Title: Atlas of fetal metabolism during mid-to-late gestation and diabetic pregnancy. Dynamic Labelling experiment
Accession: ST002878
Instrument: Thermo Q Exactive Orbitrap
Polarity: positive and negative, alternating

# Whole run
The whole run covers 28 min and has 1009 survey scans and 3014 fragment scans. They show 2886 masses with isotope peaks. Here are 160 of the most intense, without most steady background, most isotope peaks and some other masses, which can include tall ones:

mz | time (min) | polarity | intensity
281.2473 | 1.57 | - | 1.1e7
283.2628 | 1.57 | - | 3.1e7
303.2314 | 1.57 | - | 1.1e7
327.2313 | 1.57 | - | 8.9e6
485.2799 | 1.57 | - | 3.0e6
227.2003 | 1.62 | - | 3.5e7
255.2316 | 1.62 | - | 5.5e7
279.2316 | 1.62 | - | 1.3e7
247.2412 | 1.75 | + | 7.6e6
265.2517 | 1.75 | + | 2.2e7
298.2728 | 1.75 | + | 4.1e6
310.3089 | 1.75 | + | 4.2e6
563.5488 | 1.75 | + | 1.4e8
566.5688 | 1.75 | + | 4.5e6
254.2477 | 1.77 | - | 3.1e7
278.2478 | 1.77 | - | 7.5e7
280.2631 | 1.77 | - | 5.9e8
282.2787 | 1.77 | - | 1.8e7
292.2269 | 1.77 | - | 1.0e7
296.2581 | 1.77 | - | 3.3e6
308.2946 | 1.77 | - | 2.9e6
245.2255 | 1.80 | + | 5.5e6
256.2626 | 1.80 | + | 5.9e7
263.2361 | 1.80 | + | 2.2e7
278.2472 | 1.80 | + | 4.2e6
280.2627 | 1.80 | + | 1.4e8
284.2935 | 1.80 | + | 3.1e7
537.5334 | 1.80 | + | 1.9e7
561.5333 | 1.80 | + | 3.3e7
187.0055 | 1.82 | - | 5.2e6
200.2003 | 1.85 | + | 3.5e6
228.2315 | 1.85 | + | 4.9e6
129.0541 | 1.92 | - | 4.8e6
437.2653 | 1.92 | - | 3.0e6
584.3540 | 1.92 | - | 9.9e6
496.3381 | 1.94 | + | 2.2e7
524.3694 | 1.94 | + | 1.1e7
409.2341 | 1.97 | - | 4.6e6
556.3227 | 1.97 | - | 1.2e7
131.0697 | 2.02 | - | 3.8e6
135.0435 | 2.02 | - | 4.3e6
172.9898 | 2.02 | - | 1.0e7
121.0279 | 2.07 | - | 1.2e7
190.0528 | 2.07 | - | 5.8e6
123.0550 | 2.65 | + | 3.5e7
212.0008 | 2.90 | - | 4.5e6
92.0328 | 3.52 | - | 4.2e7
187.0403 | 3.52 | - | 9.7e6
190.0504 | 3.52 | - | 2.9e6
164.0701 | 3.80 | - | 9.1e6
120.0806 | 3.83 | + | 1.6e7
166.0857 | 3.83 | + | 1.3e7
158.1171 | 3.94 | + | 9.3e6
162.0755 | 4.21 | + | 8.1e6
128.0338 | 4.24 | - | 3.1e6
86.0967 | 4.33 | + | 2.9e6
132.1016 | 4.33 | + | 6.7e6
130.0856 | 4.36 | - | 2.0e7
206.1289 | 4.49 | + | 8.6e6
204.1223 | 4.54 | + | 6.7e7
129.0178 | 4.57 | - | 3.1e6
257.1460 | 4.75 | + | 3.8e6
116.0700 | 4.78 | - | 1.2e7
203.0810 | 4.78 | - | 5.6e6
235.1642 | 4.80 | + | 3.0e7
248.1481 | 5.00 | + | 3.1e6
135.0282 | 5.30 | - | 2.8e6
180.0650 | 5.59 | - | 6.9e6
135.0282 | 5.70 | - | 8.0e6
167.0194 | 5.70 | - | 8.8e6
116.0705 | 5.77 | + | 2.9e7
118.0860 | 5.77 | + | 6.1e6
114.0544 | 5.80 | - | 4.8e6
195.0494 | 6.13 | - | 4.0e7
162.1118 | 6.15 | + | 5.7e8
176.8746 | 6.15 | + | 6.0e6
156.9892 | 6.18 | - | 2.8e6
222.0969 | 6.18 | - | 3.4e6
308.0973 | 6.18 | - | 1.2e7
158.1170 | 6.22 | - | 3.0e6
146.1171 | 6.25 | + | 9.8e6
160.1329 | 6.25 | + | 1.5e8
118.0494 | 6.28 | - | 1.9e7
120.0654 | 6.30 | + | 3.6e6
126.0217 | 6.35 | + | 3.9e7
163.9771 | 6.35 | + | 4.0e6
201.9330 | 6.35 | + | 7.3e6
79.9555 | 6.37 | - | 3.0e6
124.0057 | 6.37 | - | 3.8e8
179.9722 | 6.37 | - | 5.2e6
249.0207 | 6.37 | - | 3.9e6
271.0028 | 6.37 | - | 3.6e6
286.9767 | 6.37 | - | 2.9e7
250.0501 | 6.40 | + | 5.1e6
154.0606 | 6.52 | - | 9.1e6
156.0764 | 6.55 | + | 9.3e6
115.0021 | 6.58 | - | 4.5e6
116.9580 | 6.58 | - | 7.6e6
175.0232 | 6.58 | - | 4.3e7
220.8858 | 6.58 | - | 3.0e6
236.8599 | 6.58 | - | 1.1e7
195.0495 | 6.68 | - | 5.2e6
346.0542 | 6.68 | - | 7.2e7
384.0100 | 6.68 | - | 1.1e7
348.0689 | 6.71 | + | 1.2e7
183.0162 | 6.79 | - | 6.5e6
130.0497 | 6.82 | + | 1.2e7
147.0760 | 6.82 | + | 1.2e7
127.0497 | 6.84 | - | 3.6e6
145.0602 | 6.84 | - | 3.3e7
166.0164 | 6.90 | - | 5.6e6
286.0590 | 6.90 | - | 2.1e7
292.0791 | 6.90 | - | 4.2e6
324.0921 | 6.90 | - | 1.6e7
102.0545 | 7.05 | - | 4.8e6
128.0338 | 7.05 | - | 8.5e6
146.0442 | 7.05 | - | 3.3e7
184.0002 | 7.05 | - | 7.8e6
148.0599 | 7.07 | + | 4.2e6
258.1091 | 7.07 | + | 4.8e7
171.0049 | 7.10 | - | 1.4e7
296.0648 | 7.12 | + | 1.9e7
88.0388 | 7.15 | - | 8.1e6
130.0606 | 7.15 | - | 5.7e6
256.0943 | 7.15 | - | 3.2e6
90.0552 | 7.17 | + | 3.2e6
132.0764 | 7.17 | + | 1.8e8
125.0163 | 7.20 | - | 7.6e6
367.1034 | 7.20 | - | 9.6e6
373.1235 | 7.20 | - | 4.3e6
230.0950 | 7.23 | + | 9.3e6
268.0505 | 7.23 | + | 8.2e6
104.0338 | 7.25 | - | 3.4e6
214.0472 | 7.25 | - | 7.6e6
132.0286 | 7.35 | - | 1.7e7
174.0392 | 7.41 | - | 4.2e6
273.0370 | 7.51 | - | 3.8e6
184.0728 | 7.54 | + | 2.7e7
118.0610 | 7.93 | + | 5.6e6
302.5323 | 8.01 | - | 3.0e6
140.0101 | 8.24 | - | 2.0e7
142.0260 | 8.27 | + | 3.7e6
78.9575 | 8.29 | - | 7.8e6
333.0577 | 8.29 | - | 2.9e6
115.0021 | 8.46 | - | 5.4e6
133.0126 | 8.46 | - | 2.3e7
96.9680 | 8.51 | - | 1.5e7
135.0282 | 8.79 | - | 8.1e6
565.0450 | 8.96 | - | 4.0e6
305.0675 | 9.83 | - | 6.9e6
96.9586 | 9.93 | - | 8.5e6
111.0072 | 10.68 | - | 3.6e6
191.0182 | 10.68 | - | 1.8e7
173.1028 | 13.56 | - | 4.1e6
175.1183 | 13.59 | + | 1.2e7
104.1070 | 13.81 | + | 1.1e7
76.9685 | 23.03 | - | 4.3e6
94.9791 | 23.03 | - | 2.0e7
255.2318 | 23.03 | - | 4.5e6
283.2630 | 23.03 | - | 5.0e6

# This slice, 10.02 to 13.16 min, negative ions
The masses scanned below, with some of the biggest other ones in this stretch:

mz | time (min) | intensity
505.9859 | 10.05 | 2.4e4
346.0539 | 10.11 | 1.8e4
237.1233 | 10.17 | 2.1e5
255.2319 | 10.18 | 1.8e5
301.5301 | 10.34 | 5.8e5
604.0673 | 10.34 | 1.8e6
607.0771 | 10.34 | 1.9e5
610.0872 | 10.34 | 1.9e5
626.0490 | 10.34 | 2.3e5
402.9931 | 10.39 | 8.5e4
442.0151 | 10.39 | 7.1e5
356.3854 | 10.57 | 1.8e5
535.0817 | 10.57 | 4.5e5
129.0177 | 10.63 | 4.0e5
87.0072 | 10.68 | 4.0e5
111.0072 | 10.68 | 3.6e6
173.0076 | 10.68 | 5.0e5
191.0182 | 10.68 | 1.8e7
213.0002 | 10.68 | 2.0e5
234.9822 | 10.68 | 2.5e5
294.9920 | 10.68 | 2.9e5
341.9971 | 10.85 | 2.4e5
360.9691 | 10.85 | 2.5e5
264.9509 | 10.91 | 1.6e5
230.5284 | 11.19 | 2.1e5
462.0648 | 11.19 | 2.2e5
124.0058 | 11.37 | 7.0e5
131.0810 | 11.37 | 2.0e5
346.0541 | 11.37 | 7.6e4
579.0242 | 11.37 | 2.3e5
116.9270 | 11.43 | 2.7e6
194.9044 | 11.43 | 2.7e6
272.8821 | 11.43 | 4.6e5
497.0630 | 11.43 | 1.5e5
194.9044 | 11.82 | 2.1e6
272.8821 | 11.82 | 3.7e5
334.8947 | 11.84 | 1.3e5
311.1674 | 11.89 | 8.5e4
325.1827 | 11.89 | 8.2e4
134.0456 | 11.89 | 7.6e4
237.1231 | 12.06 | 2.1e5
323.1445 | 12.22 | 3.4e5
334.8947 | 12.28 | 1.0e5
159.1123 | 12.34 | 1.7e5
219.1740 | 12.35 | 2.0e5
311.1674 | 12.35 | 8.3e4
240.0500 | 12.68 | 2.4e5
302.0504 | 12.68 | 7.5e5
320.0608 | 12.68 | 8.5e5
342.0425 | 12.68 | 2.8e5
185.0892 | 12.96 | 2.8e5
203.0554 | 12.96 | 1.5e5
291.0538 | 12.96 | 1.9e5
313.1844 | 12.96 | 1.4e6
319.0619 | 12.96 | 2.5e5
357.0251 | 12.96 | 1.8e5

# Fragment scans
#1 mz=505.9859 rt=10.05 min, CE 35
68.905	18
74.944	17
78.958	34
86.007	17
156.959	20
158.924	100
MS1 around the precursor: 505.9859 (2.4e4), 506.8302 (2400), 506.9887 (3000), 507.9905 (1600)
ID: The ion is C10H15N5O13P3-. Some main peaks are unassigned, so the spectrum may be mixed.

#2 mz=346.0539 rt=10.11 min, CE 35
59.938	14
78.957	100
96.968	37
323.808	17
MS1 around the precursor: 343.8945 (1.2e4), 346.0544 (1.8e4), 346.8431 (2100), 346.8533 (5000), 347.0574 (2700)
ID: Ion formula probably C10H13N5O7P-. Some main peaks are unassigned, so the spectrum may be mixed.

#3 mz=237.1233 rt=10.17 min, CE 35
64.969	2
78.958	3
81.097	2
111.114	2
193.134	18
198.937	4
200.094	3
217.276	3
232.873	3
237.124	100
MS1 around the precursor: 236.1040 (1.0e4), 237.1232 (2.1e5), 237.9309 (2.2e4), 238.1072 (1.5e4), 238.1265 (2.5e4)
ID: Ion formula probably C12H17N2O3-.

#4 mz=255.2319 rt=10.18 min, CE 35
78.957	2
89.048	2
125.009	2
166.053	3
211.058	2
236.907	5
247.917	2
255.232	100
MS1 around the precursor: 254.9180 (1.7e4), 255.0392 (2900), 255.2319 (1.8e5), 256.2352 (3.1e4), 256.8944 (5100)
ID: Ion formula probably C16H31O2-.

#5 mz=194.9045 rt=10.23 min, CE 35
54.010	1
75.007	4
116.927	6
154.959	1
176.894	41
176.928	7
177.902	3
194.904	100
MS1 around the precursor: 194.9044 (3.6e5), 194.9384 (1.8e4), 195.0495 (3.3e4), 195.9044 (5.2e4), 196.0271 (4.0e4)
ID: Likely inorganic or metal-containing ion.

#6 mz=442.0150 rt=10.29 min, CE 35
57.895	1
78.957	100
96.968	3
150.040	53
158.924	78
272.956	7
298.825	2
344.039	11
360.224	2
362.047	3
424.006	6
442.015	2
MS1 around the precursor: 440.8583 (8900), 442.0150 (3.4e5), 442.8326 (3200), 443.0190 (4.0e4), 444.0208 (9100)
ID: [M-H]- of C10H15N5O11P2, probably Guanosine diphosphate, Nc1nc(=O)c2ncn(C3OC(COP(=O)(O)OP(=O)(O)O)C(O)C3O)c2[nH]1. Some main peaks are unassigned, so the spectrum may be mixed.

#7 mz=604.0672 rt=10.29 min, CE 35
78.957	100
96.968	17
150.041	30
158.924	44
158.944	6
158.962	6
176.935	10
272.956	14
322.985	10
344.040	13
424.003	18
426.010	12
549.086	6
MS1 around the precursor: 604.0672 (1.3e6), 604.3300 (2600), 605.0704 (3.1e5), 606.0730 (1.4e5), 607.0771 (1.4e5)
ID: The ion is C16H24N5O16P2-. This scan alone may not settle the call. Some main peaks are unassigned, so the spectrum may be mixed.

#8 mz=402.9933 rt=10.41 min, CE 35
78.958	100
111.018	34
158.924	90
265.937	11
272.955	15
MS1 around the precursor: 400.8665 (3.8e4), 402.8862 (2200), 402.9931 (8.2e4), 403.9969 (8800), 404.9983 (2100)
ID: [M-H]- of C9H14N2O12P2, probably Uridine 5'-diphosphate, O=c1ccn(C2OC(COP(=O)(O)OP(=O)(O)O)C(O)C2O)c(=O)[nH]1.

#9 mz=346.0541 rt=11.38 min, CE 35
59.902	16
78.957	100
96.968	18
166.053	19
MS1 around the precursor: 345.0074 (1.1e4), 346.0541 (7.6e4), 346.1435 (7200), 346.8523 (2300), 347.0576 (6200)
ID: [M-H]- of C10H14N5O7P; best candidate, uncertain: adenosine 5'-monophosphate, Nc1ncnc2c1ncn2C1OC(COP(=O)(O)O)C(O)C1O. Some main peaks are unassigned, so the spectrum may be mixed.

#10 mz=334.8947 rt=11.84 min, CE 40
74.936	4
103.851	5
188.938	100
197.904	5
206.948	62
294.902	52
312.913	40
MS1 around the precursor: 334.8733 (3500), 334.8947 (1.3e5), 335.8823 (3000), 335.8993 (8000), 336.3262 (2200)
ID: Likely inorganic or metal-containing ion.

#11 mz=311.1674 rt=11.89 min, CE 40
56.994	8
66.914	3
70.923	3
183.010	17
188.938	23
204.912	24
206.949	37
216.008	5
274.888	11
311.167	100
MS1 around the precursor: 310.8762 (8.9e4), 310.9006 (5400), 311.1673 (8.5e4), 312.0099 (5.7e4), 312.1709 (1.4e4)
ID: Likely formula C17H28O3S ([M-H]-, ion C17H27O3S-). The spectrum may be mixed.

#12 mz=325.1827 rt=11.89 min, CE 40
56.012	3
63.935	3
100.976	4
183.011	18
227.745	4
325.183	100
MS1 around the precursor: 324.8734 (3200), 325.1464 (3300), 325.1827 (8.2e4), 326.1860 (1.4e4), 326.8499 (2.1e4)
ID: Ion formula probably C18H29O3S-.

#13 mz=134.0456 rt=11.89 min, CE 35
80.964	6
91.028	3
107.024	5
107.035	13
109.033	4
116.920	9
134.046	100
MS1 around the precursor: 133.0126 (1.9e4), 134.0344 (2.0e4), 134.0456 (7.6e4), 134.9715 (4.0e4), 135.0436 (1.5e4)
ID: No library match. Formula: undetermined. Mass differences fit HCN to 107.035. Fragments with one fitting formula: 107.035 C3H7O4-.

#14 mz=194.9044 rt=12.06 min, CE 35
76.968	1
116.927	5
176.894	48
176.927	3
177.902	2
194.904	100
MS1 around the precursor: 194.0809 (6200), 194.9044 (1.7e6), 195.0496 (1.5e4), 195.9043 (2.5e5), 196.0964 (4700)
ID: Likely inorganic or metal-containing ion.

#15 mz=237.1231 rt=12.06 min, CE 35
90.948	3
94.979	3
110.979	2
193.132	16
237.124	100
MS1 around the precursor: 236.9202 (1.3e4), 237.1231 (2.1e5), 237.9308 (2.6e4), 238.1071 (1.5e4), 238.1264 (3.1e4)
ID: Ion formula probably C12H17N2O3-. This scan alone may not settle the call.

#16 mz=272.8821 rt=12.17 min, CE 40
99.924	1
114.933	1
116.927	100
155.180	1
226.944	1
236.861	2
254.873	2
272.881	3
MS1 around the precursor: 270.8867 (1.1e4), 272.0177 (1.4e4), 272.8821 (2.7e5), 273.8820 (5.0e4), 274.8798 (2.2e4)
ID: Likely inorganic or metal-containing ion. This scan alone may not settle the call.

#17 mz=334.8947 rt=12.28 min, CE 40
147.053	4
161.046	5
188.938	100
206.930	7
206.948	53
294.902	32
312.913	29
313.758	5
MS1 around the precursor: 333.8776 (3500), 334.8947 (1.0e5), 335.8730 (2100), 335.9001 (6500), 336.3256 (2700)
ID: Likely inorganic or metal-containing ion.

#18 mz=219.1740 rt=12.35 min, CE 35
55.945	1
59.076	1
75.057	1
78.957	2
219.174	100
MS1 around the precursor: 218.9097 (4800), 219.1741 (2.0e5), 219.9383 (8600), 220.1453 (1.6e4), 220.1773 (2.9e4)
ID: Ion formula probably C15H23O-.

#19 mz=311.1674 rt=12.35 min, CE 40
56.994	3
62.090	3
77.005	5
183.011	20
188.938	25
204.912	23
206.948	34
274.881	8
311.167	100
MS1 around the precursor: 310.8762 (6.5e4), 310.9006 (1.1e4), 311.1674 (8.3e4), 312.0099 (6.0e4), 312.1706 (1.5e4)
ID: Likely formula C17H28O3S ([M-H]-, ion C17H27O3S-). The spectrum may be mixed.

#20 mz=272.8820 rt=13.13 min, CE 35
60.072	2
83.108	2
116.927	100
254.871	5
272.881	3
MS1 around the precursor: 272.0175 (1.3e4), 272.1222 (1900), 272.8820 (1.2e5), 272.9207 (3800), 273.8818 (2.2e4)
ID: Likely inorganic or metal-containing ion. This scan alone may not settle the call.

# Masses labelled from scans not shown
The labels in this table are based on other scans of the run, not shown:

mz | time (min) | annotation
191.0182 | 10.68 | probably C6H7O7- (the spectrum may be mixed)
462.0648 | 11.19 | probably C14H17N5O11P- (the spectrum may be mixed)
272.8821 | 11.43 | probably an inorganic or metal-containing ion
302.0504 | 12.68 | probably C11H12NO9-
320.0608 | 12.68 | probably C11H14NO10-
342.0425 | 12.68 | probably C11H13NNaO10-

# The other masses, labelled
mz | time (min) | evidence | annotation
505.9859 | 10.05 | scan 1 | probably C10H15N5O13P3- (the spectrum may be mixed)
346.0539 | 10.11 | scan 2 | tentatively C10H13N5O7P- (the spectrum may be mixed)
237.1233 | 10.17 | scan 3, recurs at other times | tentatively C12H17N2O3- (perhaps background, or a peak's tail)
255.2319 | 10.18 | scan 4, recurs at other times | tentatively C16H31O2- (perhaps background, or a peak's tail)
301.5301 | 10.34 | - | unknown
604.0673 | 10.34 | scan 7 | probably C16H24N5O16P2- (the spectrum may be mixed)
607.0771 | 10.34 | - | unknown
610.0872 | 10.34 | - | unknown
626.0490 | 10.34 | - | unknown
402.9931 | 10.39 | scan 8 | likely Uridine 5'-diphosphate, C9H14N2O12P2 [M-H]-
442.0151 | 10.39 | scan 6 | likely Guanosine diphosphate, C10H15N5O11P2 [M-H]- (the spectrum may be mixed)
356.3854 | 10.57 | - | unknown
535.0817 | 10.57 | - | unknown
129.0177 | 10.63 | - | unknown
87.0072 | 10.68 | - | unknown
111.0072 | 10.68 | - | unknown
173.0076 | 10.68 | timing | probably [M-H-H2O]- of the molecule that gives 191.0182 (C6H8O7)
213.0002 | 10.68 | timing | probably [M+Na-2H]- of the molecule that gives 191.0182 (C6H8O7)
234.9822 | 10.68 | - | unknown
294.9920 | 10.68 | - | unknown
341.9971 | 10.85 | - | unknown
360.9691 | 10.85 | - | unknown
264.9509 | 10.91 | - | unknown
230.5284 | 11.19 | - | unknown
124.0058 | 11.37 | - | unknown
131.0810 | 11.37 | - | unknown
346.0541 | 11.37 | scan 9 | tentatively adenosine 5'-monophosphate, C10H14N5O7P [M-H]- (the spectrum may be mixed)
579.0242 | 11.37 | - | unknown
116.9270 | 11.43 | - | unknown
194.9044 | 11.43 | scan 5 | probably an inorganic or metal-containing ion
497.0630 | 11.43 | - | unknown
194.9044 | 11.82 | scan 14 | probably an inorganic or metal-containing ion
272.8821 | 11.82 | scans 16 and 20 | probably an inorganic or metal-containing ion
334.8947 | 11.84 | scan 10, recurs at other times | probably an inorganic or metal-containing ion (perhaps background, or a peak's tail)
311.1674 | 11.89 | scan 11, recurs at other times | probably C17H28O3S [M-H]- (the spectrum may be mixed) (perhaps background, or a peak's tail)
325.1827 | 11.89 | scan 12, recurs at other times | tentatively C18H29O3S- (perhaps background, or a peak's tail)
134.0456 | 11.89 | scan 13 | unknown
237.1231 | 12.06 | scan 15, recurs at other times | tentatively C12H17N2O3- (perhaps background, or a peak's tail)
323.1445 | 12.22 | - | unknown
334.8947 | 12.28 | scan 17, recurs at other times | probably an inorganic or metal-containing ion (perhaps background, or a peak's tail)
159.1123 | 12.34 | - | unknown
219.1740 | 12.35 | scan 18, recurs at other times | tentatively C15H23O- (perhaps background, or a peak's tail)
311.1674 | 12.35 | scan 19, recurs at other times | probably C17H28O3S [M-H]- (the spectrum may be mixed) (perhaps background, or a peak's tail)
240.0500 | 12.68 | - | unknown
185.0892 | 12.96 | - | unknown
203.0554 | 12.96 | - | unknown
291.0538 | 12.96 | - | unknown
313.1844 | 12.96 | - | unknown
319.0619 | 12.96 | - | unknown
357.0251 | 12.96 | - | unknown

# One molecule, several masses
- At 10.68 min, 3 masses probably come from one molecule, C6H8O7: 191.0182 [M-H]-, 213.0002 [M+Na-2H]- and 173.0076 [M-H-H2O]-.